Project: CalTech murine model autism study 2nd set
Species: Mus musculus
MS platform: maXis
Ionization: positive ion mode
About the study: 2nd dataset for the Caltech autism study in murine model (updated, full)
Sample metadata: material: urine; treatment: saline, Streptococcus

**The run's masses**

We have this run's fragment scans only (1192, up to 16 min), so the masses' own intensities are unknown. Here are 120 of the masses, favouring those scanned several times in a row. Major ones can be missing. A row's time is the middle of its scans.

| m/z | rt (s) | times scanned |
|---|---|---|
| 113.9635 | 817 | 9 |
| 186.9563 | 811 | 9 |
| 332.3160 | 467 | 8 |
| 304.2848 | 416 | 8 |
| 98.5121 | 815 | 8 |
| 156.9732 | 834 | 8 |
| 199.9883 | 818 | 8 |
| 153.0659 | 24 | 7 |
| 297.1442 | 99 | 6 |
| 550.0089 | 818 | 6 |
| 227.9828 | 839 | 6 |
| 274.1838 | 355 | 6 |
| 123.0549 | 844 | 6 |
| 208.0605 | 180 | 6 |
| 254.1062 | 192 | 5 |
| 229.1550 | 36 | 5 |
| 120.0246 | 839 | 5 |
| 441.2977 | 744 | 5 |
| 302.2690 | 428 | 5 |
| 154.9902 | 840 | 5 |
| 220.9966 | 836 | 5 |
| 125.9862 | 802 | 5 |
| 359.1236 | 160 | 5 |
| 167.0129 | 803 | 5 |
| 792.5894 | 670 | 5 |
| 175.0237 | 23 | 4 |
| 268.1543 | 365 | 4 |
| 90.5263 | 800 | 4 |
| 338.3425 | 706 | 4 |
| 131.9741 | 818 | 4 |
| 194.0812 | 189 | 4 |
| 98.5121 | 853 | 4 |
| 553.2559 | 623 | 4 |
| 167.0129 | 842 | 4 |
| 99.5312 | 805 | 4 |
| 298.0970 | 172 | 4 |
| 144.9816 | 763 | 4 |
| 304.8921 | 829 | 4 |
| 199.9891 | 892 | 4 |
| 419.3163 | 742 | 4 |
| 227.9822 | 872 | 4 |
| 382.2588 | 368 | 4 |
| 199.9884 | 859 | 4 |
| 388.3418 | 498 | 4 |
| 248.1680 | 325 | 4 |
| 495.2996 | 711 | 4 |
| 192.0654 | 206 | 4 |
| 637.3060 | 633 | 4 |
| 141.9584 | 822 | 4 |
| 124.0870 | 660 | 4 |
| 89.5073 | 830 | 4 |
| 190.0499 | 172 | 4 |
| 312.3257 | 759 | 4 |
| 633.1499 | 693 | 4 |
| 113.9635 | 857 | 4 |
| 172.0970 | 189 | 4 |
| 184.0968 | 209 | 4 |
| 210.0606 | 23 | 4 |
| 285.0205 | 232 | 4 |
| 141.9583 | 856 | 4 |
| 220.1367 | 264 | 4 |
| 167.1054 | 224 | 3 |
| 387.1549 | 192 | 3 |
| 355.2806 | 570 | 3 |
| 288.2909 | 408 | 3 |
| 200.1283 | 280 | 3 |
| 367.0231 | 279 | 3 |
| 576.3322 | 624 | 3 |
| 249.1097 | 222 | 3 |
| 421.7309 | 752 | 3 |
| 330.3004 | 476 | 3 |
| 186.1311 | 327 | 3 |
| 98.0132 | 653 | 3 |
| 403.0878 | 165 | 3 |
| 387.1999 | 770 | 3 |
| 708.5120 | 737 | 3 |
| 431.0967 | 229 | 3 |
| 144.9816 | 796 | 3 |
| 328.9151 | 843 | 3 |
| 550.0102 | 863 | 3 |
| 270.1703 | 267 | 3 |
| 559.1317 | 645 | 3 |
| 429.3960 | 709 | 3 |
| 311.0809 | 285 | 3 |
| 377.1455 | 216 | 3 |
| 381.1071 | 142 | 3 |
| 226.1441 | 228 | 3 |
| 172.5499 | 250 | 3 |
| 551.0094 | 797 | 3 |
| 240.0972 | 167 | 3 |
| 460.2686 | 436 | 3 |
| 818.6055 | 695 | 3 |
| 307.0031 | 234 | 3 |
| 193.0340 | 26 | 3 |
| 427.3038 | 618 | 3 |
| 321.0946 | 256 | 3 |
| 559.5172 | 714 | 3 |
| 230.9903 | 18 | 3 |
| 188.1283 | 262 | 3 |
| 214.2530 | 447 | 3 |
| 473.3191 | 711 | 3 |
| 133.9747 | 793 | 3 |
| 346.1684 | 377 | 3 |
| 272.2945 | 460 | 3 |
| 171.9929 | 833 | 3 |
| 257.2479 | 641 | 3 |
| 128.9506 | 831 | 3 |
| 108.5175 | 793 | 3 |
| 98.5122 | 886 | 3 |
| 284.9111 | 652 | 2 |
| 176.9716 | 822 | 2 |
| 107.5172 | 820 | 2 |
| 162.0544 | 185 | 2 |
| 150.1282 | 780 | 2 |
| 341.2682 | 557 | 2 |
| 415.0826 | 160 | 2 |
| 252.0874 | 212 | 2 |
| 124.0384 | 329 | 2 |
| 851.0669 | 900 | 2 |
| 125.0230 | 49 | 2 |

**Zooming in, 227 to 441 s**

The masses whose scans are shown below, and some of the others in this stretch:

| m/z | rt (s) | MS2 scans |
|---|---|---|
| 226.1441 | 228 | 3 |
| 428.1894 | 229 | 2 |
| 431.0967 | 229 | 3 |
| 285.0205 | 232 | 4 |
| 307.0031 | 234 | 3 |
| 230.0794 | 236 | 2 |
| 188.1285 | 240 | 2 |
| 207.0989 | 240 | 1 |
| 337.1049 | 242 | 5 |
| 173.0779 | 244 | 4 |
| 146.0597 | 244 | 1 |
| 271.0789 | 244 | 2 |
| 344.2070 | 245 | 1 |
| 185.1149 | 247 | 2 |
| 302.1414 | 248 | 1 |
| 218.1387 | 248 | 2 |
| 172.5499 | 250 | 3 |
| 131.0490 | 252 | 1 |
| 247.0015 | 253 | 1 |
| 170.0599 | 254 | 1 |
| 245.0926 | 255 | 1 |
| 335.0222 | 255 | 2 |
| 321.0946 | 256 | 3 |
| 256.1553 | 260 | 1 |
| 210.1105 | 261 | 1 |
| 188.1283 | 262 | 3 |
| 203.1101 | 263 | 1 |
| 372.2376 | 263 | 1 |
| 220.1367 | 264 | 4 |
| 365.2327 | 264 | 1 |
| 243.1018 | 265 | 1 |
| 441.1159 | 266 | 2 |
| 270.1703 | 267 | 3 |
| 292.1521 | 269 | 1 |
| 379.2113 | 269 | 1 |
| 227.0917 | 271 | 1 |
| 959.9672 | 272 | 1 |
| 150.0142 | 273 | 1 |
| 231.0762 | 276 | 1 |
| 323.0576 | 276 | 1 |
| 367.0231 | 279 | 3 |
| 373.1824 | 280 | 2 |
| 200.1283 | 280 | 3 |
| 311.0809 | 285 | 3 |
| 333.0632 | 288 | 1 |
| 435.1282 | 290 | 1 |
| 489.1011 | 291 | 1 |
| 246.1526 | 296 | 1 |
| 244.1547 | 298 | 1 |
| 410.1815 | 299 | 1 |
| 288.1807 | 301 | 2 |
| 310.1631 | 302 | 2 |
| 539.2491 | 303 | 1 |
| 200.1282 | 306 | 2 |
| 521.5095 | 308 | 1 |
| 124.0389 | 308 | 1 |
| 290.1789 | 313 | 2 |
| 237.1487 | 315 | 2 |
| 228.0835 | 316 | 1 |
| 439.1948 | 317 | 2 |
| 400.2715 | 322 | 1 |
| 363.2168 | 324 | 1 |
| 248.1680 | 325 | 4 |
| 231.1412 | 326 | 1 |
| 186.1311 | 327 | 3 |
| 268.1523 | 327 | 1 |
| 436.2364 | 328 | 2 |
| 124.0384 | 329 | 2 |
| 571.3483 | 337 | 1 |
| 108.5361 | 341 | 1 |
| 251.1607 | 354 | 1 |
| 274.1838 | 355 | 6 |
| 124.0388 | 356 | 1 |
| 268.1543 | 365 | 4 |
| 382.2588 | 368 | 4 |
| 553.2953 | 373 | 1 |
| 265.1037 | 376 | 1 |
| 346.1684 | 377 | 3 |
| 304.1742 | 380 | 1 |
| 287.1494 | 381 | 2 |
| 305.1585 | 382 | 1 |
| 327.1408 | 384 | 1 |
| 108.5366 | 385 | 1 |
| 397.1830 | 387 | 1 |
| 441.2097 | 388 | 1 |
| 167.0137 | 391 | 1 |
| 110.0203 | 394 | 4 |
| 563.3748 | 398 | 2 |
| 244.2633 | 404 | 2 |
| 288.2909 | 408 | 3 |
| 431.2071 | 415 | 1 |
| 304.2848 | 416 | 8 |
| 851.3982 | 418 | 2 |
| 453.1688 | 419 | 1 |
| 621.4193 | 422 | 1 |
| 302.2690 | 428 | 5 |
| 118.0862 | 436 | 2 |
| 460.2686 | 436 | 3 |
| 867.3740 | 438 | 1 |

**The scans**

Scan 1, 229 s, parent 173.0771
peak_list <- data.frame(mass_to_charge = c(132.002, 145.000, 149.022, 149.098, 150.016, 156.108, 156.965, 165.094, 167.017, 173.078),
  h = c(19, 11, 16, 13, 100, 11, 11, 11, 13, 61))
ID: Unassigned.

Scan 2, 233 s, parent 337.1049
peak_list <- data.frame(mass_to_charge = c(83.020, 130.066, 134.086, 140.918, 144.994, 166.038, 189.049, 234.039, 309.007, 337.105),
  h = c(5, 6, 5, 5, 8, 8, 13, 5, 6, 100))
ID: Ion formula probably C20H17O5+. A better scan would help confirm this.

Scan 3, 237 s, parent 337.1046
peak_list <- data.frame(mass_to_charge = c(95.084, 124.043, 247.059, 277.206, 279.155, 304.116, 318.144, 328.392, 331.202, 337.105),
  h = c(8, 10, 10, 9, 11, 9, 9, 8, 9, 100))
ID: Ion formula probably C20H17O5+. A better scan would help confirm this.

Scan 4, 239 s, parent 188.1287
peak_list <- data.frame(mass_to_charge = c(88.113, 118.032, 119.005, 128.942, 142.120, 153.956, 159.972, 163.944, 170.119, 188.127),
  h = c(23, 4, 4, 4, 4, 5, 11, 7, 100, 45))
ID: Ion C9H18NO3+, likely [M+H]+ of C9H17NO3; structure open. (p = 0.96).
Peak formulas, by exact mass:
88.113 C5H14N+
170.119 C9H16NO2+ (H2O lost)
188.127 C9H18NO3+ (precursor)

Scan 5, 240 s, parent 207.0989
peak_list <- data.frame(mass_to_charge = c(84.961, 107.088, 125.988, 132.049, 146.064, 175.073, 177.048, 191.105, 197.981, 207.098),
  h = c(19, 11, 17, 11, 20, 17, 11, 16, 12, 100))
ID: Ion formula probably C10H16NaO3+. Another ion of the same compound would help confirm this.

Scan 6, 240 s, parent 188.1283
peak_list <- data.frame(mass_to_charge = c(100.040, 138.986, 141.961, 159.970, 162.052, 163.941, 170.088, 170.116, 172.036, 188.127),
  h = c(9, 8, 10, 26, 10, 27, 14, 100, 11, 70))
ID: The ion is C9H18NO3+.

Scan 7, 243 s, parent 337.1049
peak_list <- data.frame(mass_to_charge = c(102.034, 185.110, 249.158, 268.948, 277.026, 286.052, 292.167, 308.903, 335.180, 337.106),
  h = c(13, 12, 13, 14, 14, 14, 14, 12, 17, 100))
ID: Ion formula probably C20H17O5+. A better scan would help confirm this. Much of the strong signal is not assigned to this ion.

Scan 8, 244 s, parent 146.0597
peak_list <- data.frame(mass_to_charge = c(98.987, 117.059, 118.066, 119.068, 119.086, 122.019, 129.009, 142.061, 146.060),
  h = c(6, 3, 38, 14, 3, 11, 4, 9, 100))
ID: The ion is C9H8NO+. A better scan would help confirm this.

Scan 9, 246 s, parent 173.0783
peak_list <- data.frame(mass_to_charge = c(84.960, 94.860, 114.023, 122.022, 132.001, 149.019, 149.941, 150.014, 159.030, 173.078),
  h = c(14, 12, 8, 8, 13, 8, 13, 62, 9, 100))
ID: Ion formula probably C6H14NaO4+. This spectrum alone may not be enough to confirm it. Much of the strong signal is not assigned to this ion.

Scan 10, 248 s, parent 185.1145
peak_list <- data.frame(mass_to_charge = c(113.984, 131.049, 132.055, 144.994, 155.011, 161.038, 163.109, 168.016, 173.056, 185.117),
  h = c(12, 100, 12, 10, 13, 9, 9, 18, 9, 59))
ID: No confident match or formula.

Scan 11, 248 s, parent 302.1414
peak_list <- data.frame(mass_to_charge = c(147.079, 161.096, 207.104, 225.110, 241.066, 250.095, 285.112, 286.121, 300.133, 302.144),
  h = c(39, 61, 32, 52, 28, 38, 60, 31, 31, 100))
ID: No confident match or formula.

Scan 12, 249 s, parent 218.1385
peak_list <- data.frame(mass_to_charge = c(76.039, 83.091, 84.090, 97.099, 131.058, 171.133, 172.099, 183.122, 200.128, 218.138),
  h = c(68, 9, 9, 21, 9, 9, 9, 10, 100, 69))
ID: The ion is C10H20NO4+. (p = 0.99). Class: Carboxylic acids and derivatives.
Peak formulas, by exact mass:
76.039 C2H6NO2+
200.128 C10H18NO3+ (H2O lost)
218.138 C10H20NO4+ (precursor)

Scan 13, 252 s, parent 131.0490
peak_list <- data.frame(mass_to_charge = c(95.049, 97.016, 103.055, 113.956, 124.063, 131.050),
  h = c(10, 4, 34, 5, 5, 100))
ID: The ion is C9H7O+. (p = 1.00).
Peak formulas, by exact mass:
103.055 C8H7+ (CO lost)
131.050 C9H7O+ (precursor)

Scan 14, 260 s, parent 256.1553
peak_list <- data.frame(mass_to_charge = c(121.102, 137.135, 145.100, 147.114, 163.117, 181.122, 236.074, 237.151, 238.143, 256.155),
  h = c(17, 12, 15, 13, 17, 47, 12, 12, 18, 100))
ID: Ion formula probably C13H22NO4+.

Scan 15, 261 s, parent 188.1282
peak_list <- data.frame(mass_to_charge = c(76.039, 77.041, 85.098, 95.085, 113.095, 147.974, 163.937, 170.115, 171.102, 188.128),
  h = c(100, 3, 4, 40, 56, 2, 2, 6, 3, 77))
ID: Ion C9H18NO3+, likely [M+H]+ of C9H17NO3; structure open. (p = 0.97). Class: Carboxylic acids and derivatives.
Candidates for C9H17NO3 [M+H]+, with the chance of each:
N-Heptanoylglycine, CCCCCCC(=O)NCC(=O)O 0.08
4-methylhexanoylglycine, CCC(C)CCC(=O)NCC(=O)O 0.03
not listed 0.89
Peak formulas, by exact mass:
76.039 C2H6NO2+
95.085 C7H11+ (C2H7NO3 lost)
113.095 C7H13O+ (C2H5NO2 lost)
188.128 C9H18NO3+ (precursor)

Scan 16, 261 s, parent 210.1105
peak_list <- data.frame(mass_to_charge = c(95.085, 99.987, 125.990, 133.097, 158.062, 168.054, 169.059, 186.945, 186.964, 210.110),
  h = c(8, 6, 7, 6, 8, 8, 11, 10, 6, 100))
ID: Appears at about the same time as scan 15, and together they fit one molecule, C9H17NO3, as [M+H]+ there and [M+Na]+ here. The ion is then C9H17NNaO3+.

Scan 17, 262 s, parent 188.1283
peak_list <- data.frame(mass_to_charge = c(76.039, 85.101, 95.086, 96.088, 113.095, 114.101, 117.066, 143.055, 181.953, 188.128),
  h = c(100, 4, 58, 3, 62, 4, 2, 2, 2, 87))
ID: Ion C9H18NO3+, likely [M+H]+ of C9H17NO3; structure open. (p = 0.98). Class: Carboxylic acids and derivatives.
Candidates for C9H17NO3 [M+H]+, with the chance of each:
N-Heptanoylglycine, CCCCCCC(=O)NCC(=O)O 0.08
4-methylhexanoylglycine, CCC(C)CCC(=O)NCC(=O)O 0.03
not listed 0.89
Peak formulas, by exact mass:
76.039 C2H6NO2+
85.101 C6H13+
95.086 C7H11+ (C2H7NO3 lost)
113.095 C7H13O+ (C2H5NO2 lost)
188.128 C9H18NO3+ (precursor)

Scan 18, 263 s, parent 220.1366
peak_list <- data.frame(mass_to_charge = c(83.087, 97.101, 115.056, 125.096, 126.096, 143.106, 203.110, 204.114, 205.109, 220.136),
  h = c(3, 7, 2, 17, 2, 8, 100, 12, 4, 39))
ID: Ion formula probably C10H22NO2S+. Another ion of the same compound would help confirm this. (p = 0.67).
Peak formulas, by exact mass:
97.101 C7H13+
125.096 C8H13O+
143.106 C8H15O2+ (C2H7NS lost)
203.110 C10H19O2S+ (NH3 lost)
220.136 C10H22NO2S+ (precursor)

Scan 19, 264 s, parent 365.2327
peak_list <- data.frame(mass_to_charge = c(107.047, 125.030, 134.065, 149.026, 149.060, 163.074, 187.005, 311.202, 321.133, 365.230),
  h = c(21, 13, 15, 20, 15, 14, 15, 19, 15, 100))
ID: Ion formula probably C21H33O5+. A better scan would help confirm this. Much of the strong signal is not assigned to this ion.

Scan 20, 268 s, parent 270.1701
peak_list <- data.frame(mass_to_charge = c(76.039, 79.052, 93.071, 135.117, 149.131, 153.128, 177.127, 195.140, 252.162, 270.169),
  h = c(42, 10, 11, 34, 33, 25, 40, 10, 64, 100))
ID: Ion C14H24NO4+, likely [M+H]+ of C14H23NO4; structure open. (p = 0.84). Class: Carboxylic acids and derivatives.
Peak formulas, by exact mass:
76.039 C2H6NO2+
93.071 C7H9+
135.117 C10H15+
153.128 C10H17O+
177.127 C12H17O+ (C2H7NO3 lost)
270.169 C14H24NO4+ (precursor)

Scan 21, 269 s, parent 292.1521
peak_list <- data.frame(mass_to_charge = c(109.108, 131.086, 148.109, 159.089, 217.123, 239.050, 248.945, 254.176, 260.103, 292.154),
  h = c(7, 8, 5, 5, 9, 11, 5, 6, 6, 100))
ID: Comes out with scan 20, and the two masses fit one molecule, C14H23NO4, as [M+H]+ there and [M+Na]+ here. So this ion is probably C14H23NNaO4+.

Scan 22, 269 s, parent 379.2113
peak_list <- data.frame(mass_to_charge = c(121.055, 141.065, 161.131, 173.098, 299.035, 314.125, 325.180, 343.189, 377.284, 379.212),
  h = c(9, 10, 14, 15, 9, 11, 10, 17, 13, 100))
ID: Tentatively 6-beta-Hydroxycortisol, CC12CCC(=O)C=C1C(O)CC1C2C(O)CC2(C)C1CCC2(O)C(=O)CO or a related isomer (C21H30O6, [M+H]+).

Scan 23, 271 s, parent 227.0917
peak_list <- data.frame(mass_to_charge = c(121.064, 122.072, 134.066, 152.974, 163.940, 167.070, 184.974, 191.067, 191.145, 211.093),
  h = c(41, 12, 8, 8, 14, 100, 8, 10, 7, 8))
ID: Ion formula probably C11H15O5+. (p = 0.82).
Peak formulas, by exact mass:
122.072 C8H10O+•
167.070 C9H11O3+ (C2H4O2 lost)

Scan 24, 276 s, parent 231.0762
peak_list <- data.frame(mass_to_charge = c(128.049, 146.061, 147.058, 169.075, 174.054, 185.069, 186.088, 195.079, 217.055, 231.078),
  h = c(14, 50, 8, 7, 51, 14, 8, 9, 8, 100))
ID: Ion C12H11N2O3+, likely [M+H]+ of C12H10N2O3; structure open.

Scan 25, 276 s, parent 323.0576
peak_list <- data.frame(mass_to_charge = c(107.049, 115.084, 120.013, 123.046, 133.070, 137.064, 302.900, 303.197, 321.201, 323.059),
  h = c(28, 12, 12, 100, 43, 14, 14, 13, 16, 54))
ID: Ion C15H15O6S+, likely [M+H]+ of C15H14O6S; structure open.

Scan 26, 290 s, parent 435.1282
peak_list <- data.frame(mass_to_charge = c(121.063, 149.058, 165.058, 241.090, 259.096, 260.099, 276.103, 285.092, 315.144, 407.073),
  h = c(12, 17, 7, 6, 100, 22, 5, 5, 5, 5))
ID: Ion C21H23O10+, likely [M+H]+ of C21H22O10; structure open. A better scan would help confirm this. (p = 0.86).
Candidates for C21H22O10 [M+H]+, with the chance of each:
CC(C(=O)c1ccc(OC2OC(C(=O)O)C(O)C(O)C2O)cc1O)c1ccc(O)cc1 0.19
not listed 0.81
Peak formulas, by exact mass:
259.096 C15H15O4+
285.092 C20H13O2+

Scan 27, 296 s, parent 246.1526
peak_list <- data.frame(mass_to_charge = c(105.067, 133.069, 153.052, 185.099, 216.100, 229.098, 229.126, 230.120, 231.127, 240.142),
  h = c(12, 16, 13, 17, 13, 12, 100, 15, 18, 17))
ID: Ion formula probably C12H24NO2S+. (p = 0.60).
Peak formulas, by exact mass:
133.069 C6H13OS+
185.099 C10H17OS+ (C2H7NO lost)
229.126 C12H21O2S+ (NH3 lost)
230.120 C11H20NO2S+ (CH4 lost)

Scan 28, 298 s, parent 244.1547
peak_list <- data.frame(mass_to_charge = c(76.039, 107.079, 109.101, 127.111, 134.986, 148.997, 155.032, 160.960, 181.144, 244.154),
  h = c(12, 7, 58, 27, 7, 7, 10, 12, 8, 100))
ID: The ion is C12H22NO4+. (p = 0.98).
Peak formulas, by exact mass:
76.039 C2H6NO2+
109.101 C8H13+
127.111 C8H15O+
244.154 C12H22NO4+ (precursor)

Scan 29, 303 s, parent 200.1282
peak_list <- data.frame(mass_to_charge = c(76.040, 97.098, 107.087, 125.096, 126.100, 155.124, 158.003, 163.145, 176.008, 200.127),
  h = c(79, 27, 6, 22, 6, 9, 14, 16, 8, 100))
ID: Ion C10H18NO3+, likely [M+H]+ of C10H17NO3; structure open. (p = 0.96). Class: Carboxylic acids and derivatives.
Peak formulas, by exact mass:
76.040 C2H6NO2+
107.087 C8H11+ (C2H7NO3 lost)
125.096 C8H13O+ (C2H5NO2 lost)
200.127 C10H18NO3+ (precursor)

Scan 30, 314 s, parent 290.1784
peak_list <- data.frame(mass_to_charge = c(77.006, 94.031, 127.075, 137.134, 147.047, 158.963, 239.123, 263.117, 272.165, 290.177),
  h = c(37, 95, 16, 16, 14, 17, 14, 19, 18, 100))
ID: Not annotated.

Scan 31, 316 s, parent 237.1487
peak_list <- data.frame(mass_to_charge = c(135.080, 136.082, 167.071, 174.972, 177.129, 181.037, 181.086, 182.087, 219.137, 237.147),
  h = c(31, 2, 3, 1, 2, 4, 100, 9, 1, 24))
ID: The ion is C14H21O3+. (p = 1.00).
Peak formulas, by exact mass:
135.080 C9H11O+
181.086 C10H13O3+ (C4H8 lost)
237.147 C14H21O3+ (precursor)

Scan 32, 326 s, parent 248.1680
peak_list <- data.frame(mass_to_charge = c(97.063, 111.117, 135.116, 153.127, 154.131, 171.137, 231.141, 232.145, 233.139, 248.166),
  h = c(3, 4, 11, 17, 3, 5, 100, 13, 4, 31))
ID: Ion formula probably C12H26NO2S+. (p = 0.80).
Peak formulas, by exact mass:
135.116 C10H15+
153.127 C10H17O+
171.137 C10H19O2+ (C2H7NS lost)
231.141 C12H23O2S+ (NH3 lost)
248.166 C12H26NO2S+ (precursor)

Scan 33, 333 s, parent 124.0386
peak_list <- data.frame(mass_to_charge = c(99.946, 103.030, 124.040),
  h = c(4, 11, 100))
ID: Ion formula probably C6H6NO2+. A better scan would help confirm this.

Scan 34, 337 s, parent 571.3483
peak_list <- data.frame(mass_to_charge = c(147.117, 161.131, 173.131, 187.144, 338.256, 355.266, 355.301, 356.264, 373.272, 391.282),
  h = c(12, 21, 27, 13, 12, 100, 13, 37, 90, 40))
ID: The ion is C30H51O10+. A better scan would help confirm this.

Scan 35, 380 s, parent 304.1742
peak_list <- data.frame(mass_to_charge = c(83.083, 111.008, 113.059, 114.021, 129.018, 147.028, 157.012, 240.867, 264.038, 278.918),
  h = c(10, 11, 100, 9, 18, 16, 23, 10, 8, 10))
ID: Candidate ion formulas, none certain: C14H26NO6+, score 0.11.

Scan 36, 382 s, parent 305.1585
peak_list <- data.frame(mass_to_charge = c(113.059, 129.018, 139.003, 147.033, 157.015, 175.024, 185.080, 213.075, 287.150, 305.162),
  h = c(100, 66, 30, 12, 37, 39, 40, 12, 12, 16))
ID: Ion formula probably C14H25O7+. A better scan would help confirm this. (p = 0.77).
Candidates for C14H24O7 [M+H]+, with the chance of each:
5-butoxy-3-butoxycarbonyl-3-hydroxy-5-oxopentanoic acid, CCCCOC(=O)CC(O)(CC(=O)O)C(=O)OCCCC 0.05
2-[2-(2-ethylhexoxy)-2-oxoethyl]-2-hydroxybutanedioic acid, CCCCC(CC)COC(=O)CC(O)(CC(=O)O)C(=O)O 0.03
CCC(C)OC(=O)CC(O)(CC(=O)OC(C)CC)C(=O)O 0.03
not listed 0.89
Peak formulas, by exact mass:
113.059 C6H9O2+
129.018 C5H5O4+
175.024 C6H7O6+
185.080 C9H13O4+
287.150 C14H23O6+ (H2O lost)
305.162 C14H25O7+ (precursor)

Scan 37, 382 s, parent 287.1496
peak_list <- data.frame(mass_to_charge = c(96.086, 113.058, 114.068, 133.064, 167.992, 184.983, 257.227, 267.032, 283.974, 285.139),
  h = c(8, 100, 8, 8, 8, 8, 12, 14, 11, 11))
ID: Ion formula probably C14H23O6+. Another ion of the same compound would help confirm this. Much of the strong signal is not assigned to this ion.

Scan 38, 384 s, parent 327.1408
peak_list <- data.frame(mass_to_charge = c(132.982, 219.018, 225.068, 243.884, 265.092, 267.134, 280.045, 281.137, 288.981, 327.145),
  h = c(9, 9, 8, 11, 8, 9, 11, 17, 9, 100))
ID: Ion formula probably C14H24NaO7+. Another ion of the same compound would help confirm this.

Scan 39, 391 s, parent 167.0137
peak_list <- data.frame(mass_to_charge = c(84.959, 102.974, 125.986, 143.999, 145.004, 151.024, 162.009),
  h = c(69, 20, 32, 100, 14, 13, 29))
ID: Reads as inorganic or metal-containing ion. (p = 0.80)

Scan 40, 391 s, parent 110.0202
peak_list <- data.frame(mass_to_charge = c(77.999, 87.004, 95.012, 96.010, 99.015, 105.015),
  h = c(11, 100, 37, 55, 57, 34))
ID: Reads as inorganic or metal-containing ion. A better scan would help confirm this. (p = 0.76)

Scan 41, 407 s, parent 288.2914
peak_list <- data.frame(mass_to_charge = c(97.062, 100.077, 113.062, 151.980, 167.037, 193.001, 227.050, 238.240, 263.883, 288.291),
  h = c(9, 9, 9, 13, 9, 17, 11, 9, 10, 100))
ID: Ion formula probably C17H38NO2+.

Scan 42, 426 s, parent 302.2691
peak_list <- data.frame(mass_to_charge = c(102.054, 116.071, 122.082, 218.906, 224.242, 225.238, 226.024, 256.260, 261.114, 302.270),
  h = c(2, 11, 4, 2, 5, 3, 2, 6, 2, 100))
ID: Ion formula probably C17H36NO3+.

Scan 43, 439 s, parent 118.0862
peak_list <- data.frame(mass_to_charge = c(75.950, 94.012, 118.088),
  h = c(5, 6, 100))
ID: Ion formula probably C5H12NO2+. A better scan would help confirm this.

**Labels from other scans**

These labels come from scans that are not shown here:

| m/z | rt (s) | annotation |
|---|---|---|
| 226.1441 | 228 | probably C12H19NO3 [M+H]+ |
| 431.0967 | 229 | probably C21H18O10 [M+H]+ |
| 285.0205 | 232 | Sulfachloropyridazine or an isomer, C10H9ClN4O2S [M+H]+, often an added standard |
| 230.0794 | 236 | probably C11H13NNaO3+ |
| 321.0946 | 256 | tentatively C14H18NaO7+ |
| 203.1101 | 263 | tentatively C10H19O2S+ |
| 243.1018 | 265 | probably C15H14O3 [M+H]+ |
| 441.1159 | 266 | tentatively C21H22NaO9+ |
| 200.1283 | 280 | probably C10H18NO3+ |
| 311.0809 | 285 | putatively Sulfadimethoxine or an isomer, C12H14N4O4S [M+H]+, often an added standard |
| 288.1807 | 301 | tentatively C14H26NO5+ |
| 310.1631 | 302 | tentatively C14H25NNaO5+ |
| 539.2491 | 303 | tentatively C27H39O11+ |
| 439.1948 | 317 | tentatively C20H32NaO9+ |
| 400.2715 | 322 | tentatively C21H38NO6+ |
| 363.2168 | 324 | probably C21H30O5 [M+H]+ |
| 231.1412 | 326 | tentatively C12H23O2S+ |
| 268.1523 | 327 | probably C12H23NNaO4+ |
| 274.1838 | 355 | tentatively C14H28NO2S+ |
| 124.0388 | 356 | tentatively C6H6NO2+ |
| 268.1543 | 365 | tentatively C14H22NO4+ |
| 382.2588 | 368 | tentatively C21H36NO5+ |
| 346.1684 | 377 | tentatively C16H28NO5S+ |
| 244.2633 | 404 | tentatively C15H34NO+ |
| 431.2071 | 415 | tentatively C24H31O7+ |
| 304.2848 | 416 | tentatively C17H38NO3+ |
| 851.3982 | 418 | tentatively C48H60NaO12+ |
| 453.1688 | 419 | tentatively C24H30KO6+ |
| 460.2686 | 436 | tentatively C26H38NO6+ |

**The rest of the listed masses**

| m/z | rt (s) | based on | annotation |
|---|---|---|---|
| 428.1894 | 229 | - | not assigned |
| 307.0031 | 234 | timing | probably [M+Na]+ of the molecule that gives 285.0205 (Sulfachloropyridazine or an isomer), often an added standard |
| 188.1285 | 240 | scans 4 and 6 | probably C9H17NO3 [M+H]+ |
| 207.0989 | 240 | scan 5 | tentatively C10H16NaO3+ |
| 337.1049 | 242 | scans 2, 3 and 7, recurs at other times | tentatively C20H17O5+ (perhaps background, or a peak's tail) |
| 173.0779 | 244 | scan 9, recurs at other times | tentatively C6H14NaO4+ (the spectrum may be mixed) (perhaps background, or a peak's tail) |
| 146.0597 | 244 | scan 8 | probably C9H8NO+ |
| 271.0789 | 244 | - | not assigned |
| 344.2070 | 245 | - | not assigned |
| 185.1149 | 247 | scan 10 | not assigned |
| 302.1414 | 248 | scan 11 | not assigned |
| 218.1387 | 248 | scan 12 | C10H20NO4+ |
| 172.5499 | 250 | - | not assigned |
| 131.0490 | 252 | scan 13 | C9H7O+ |
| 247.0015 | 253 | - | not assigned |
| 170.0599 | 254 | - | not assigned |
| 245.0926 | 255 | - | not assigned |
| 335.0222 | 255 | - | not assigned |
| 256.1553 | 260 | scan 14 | tentatively C13H22NO4+ |
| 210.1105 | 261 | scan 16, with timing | probably [M+Na]+ of the molecule that gives 188.1283 (C9H17NO3) |
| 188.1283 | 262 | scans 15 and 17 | probably C9H17NO3 [M+H]+ |
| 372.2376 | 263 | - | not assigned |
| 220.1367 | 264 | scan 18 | tentatively C10H22NO2S+ |
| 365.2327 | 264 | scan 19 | tentatively C21H33O5+ (the spectrum may be mixed) |
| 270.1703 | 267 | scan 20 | probably C14H23NO4 [M+H]+ |
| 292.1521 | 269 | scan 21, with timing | probably [M+Na]+ of the molecule that gives 270.1703 (C14H23NO4) |
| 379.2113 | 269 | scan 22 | tentatively 6-beta-Hydroxycortisol or an isomer, C21H30O6 [M+H]+ |
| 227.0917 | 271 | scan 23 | tentatively C11H15O5+ |
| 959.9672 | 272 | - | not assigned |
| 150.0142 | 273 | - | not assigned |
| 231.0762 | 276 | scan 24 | probably C12H10N2O3 [M+H]+ |
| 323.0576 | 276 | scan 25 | probably C15H14O6S [M+H]+ |
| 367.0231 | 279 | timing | probably [M+2Na-H]+ of the molecule that gives 323.0576 (C15H14O6S) |
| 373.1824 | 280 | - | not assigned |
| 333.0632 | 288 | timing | probably [M+Na]+ of the molecule that gives 311.0809 (putatively Sulfadimethoxine or an isomer), often an added standard |
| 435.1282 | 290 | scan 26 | probably C21H22O10 [M+H]+ |
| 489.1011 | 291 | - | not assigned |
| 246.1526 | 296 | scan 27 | tentatively C12H24NO2S+ |
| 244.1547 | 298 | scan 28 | C12H22NO4+ |
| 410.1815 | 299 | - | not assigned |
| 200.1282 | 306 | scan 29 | probably C10H17NO3 [M+H]+ |
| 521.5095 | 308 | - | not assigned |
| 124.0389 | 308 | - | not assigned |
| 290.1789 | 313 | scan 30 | not assigned |
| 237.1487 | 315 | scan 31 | C14H21O3+ |
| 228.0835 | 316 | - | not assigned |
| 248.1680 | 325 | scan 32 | tentatively C12H26NO2S+ |
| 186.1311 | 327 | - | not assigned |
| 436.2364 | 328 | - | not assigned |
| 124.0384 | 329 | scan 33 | tentatively C6H6NO2+ |
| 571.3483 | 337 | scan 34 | probably C30H51O10+ |
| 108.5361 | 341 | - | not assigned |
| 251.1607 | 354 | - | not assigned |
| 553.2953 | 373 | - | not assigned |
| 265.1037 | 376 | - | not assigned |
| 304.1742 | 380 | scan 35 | not assigned |
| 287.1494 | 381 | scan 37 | tentatively C14H23O6+ (the spectrum may be mixed) |
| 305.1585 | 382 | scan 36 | tentatively C14H25O7+ |
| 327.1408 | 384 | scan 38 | tentatively C14H24NaO7+ |
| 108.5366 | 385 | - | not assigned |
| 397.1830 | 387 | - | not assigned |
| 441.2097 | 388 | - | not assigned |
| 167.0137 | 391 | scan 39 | probably an inorganic or metal-containing ion |
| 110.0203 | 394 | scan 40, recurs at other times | probably an inorganic or metal-containing ion (perhaps background, or a peak's tail) |
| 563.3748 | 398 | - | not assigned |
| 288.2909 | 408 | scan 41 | tentatively C17H38NO2+ |
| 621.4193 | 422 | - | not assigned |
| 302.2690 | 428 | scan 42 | tentatively C17H36NO3+ |
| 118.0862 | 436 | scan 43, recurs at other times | tentatively C5H12NO2+ (perhaps background, or a peak's tail) |
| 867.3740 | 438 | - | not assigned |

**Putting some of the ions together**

- At 232 s, 2 masses probably come from one molecule, Sulfachloropyridazine or an isomer (C10H9ClN4O2S), often an added standard: 285.0205 [M+H]+ and 307.0031 [M+Na]+.
- At 262 s, 2 masses probably come from one molecule, C9H17NO3: 188.1283 [M+H]+ and 210.1105 [M+Na]+.
- At 267 s, 2 masses probably come from one molecule, C14H23NO4: 270.1703 [M+H]+ and 292.1521 [M+Na]+.
- At 276 s, 2 masses probably come from one molecule, C15H14O6S: 323.0576 [M+H]+ and 367.0231 [M+2Na-H]+.
- At 285 s, 2 masses probably come from one molecule, putatively Sulfadimethoxine or an isomer (C12H14N4O4S), often an added standard: 311.0809 [M+H]+ and 333.0632 [M+Na]+.